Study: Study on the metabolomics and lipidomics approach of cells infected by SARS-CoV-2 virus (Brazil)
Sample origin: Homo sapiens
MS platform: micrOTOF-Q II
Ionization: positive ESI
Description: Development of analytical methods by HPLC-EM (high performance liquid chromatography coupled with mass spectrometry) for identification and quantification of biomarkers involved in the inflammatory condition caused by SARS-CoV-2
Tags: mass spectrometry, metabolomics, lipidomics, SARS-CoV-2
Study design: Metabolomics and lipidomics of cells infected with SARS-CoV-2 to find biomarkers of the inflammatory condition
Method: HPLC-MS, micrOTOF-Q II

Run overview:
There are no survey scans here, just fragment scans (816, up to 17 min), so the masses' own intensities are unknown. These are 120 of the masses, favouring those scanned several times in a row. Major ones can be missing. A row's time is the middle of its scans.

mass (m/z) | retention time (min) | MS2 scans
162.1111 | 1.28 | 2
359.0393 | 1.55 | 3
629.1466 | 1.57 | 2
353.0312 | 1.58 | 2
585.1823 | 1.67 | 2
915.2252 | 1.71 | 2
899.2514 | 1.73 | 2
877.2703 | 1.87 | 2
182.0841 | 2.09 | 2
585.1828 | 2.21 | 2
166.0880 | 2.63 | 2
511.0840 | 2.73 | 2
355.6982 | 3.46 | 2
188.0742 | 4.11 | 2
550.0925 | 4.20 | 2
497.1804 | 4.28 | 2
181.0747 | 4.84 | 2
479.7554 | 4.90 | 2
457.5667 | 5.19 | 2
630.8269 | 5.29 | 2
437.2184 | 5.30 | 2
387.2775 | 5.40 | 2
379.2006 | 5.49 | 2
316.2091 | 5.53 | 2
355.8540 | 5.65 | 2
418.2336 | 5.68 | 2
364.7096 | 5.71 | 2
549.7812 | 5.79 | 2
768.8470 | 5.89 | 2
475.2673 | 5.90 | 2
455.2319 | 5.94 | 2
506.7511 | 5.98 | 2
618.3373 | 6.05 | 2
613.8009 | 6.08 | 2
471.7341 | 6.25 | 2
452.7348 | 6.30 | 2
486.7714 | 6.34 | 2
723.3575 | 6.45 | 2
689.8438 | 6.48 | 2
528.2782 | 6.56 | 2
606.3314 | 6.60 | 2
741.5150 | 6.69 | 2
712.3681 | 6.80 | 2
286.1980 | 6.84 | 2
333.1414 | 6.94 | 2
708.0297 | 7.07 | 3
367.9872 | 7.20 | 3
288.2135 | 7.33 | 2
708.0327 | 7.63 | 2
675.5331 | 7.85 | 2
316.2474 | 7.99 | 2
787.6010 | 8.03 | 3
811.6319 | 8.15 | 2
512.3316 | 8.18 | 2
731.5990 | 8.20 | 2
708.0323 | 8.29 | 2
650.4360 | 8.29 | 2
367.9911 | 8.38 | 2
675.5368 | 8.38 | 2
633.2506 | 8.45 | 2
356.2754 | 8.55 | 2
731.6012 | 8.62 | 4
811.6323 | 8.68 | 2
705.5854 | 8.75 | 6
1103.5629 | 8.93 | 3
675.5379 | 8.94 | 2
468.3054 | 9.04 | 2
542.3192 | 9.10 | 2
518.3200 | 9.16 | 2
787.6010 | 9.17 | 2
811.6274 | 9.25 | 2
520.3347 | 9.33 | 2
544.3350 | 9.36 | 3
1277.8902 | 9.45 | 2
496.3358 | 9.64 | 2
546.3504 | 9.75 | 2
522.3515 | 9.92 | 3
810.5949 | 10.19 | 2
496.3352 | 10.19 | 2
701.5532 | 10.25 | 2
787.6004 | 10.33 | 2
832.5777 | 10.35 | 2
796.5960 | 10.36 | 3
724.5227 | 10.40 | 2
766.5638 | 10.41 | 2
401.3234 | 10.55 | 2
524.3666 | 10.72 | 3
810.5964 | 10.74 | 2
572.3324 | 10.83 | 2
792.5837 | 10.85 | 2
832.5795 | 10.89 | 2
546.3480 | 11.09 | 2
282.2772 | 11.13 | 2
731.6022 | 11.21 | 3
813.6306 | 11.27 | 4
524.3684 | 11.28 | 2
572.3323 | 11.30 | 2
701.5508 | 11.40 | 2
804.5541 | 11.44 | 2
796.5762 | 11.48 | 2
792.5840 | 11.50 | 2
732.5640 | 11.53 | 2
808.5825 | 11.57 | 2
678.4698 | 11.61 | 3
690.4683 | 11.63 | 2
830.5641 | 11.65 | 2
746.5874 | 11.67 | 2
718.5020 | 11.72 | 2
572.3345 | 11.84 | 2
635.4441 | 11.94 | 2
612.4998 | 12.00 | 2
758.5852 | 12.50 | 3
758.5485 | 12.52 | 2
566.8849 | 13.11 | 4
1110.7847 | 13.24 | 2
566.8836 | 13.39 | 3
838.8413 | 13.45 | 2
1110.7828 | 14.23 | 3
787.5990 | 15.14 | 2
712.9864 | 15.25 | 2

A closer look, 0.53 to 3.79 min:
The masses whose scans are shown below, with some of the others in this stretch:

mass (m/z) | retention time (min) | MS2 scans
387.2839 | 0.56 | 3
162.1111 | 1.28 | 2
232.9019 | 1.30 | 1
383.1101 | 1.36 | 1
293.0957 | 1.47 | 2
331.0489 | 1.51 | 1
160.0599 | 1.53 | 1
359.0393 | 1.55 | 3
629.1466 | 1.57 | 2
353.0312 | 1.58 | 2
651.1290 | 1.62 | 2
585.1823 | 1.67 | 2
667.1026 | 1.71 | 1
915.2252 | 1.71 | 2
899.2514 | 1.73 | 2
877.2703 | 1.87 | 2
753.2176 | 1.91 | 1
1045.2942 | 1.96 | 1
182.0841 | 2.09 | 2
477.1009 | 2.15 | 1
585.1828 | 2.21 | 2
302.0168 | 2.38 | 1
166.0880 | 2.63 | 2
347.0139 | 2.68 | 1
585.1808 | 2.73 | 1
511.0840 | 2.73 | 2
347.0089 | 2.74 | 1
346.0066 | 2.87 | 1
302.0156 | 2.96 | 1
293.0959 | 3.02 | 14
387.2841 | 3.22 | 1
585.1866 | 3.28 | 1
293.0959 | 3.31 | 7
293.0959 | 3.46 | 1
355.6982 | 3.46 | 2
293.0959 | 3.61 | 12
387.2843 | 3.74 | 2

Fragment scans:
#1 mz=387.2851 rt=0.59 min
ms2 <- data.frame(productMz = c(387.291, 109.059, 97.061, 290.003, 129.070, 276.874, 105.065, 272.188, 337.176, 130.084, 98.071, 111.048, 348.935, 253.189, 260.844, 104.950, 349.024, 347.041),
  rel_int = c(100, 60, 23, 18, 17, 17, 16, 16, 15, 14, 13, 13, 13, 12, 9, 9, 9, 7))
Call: Ion formula probably C25H39O3+. This scan alone may not settle the call. Much of the strong signal is not assigned to this ion.

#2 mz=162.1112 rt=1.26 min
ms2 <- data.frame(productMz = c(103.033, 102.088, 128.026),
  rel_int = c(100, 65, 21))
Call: The ion is C7H16NO3+. Much of the strong signal is not assigned to this ion.

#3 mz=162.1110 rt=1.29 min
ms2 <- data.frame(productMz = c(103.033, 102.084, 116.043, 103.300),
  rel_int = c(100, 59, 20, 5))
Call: The ion is C7H16NO3+. Much of the strong signal is not assigned to this ion.

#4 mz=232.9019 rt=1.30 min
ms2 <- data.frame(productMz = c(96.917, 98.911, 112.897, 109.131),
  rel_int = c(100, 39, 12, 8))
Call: Ion formula probably C8H3BrNaS+. Much of the strong signal is not assigned to this ion.

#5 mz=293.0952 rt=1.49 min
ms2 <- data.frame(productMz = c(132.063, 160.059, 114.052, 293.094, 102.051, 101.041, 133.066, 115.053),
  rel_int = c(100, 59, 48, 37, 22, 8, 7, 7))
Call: The ion is C10H17N2O8+. This scan alone may not settle the call.

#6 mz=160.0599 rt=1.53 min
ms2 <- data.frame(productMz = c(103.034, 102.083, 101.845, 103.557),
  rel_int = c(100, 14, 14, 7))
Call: Ion formula probably C6H10NO4+. This scan alone may not settle the call. Much of the strong signal is not assigned to this ion.

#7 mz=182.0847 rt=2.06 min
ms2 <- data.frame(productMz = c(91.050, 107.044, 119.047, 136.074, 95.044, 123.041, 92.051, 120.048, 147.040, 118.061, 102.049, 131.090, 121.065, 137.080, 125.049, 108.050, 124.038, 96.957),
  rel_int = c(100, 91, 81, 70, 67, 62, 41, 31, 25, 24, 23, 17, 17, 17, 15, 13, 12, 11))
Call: Not annotated.

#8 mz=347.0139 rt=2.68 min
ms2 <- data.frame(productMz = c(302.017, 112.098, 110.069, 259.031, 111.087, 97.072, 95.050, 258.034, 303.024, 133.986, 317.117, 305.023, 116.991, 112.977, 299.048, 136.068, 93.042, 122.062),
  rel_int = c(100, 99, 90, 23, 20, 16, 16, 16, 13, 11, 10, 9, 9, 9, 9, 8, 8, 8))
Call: Neutral losses: CO2 to 303.024. Low-mass fragments fit 95.050 C6H7O+.

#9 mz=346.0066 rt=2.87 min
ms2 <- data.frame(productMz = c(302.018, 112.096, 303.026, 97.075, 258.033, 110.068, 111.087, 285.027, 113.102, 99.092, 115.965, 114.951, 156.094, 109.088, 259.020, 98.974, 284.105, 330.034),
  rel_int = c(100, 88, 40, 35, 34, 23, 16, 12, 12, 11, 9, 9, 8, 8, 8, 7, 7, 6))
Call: Neutral losses: CO2 to 302.018. Low-mass fragments fit 99.092 C5H11N2+, 97.075 C5H9N2+.

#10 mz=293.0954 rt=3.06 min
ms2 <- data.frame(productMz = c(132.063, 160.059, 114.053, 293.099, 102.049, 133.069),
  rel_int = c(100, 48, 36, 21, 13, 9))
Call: The ion is C10H17N2O8+. This scan alone may not settle the call.

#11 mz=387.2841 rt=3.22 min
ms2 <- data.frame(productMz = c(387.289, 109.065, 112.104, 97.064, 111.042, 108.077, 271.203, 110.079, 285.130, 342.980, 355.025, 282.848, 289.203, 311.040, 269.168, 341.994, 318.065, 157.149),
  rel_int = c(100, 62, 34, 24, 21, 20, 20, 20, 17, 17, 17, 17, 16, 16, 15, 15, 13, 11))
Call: Ion formula probably C25H39O3+. This scan alone may not settle the call. Much of the strong signal is not assigned to this ion.

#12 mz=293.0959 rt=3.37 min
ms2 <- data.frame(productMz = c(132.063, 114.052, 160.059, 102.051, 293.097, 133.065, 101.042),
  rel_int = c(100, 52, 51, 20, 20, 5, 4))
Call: Ion formula probably C10H17N2O8+. This spectrum alone may not be enough to confirm it.

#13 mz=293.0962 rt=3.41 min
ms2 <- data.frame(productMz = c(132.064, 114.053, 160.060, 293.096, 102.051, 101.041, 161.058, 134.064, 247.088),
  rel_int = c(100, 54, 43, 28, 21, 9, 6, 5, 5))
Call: Ion formula probably C10H17N2O8+. This spectrum alone may not be enough to confirm it.

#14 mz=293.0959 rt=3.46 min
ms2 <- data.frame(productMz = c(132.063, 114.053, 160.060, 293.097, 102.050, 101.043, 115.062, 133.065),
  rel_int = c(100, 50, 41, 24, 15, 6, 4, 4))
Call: Best structure, with high confidence: EDTA, O=C(O)CN(CCN(CC(=O)O)CC(=O)O)CC(=O)O (C10H16N2O8, [M+H]+).

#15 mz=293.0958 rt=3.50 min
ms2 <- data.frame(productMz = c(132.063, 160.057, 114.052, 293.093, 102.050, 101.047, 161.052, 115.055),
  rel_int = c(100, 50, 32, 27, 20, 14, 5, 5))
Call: The ion is C10H17N2O8+. This scan alone may not settle the call.

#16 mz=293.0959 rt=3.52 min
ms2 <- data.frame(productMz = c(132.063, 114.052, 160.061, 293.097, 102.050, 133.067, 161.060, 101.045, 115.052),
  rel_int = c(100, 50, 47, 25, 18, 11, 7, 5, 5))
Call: The ion is C10H17N2O8+. This scan alone may not settle the call.

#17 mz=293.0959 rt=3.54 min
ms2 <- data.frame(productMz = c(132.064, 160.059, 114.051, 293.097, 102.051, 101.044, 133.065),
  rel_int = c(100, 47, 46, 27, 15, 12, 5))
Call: The ion is C10H17N2O8+. This scan alone may not settle the call.

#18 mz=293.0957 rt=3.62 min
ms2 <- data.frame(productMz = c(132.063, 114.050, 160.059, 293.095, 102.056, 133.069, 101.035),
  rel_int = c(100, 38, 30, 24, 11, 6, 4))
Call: The ion is C10H17N2O8+. This scan alone may not settle the call.

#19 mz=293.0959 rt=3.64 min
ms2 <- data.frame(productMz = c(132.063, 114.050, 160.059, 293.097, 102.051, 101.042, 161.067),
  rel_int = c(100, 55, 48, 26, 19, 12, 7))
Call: Ion formula probably C10H17N2O8+. This scan alone may not settle the call.

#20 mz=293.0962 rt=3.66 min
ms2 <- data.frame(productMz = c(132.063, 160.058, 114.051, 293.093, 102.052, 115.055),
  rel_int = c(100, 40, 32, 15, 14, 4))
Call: Ion formula probably C10H17N2O8+. This scan alone may not settle the call.

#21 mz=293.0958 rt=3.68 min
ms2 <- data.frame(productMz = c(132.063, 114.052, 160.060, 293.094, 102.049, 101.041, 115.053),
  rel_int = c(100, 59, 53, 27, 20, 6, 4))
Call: Ion formula probably C10H17N2O8+. This scan alone may not settle the call.

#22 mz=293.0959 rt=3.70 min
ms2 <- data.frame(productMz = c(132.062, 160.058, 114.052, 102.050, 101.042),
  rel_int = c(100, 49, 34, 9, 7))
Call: Ion formula probably C10H17N2O8+. This scan alone may not settle the call.

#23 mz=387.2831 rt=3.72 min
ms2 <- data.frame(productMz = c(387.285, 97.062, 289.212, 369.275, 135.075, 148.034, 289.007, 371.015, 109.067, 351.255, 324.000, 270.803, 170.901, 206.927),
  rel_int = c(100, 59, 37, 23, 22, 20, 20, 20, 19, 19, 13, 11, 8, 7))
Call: Ion formula probably C25H39O3+. This scan alone may not settle the call. Much of the strong signal is not assigned to this ion.

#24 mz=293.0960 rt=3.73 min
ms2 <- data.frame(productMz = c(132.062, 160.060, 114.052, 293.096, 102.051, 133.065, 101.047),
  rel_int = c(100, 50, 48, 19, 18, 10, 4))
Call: Ion formula probably C10H17N2O8+. This scan alone may not settle the call.

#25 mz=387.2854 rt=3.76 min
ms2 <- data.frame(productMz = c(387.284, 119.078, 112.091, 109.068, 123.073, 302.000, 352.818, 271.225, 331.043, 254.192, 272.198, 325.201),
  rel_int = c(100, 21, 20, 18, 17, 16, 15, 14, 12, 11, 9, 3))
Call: Ion formula probably C25H39O3+. This scan alone may not settle the call.

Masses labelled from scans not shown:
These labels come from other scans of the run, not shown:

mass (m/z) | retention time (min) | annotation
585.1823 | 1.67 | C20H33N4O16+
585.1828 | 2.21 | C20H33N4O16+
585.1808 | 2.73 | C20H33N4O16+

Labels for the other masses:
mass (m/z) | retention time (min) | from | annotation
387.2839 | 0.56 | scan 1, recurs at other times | tentatively C25H39O3+ (the spectrum may be mixed) (perhaps background, or a peak's tail)
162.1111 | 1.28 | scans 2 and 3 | probably C7H16NO3+ (the spectrum may be mixed)
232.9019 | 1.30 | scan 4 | tentatively C8H3BrNaS+ (the spectrum may be mixed)
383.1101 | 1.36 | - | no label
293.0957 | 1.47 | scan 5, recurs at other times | probably C10H17N2O8+ (perhaps background, or a peak's tail)
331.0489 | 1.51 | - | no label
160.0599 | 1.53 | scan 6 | tentatively C6H10NO4+ (the spectrum may be mixed)
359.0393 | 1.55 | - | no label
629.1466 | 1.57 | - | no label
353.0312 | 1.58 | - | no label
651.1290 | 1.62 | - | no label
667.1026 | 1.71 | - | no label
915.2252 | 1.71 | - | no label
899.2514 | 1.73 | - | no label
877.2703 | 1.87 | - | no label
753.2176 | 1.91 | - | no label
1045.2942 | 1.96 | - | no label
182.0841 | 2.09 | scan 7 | no label
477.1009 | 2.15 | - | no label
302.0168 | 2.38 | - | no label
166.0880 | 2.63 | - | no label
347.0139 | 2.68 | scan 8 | no label
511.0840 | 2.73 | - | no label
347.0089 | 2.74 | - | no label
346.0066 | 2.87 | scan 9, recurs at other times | no label (perhaps background, or a peak's tail)
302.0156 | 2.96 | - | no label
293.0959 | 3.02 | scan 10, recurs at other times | probably C10H17N2O8+ (perhaps background, or a peak's tail)
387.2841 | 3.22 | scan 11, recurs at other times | tentatively C25H39O3+ (the spectrum may be mixed) (perhaps background, or a peak's tail)
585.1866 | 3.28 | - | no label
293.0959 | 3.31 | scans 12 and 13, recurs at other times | tentatively C10H17N2O8+ (perhaps background, or a peak's tail)
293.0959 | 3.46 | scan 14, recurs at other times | likely EDTA, C10H16N2O8 [M+H]+, usually a lab contaminant (perhaps background, or a peak's tail)
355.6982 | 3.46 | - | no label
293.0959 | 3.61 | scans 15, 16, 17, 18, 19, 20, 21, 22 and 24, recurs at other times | probably C10H17N2O8+ (perhaps background, or a peak's tail)
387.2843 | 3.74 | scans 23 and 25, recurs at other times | tentatively C25H39O3+ (the spectrum may be mixed) (perhaps background, or a peak's tail)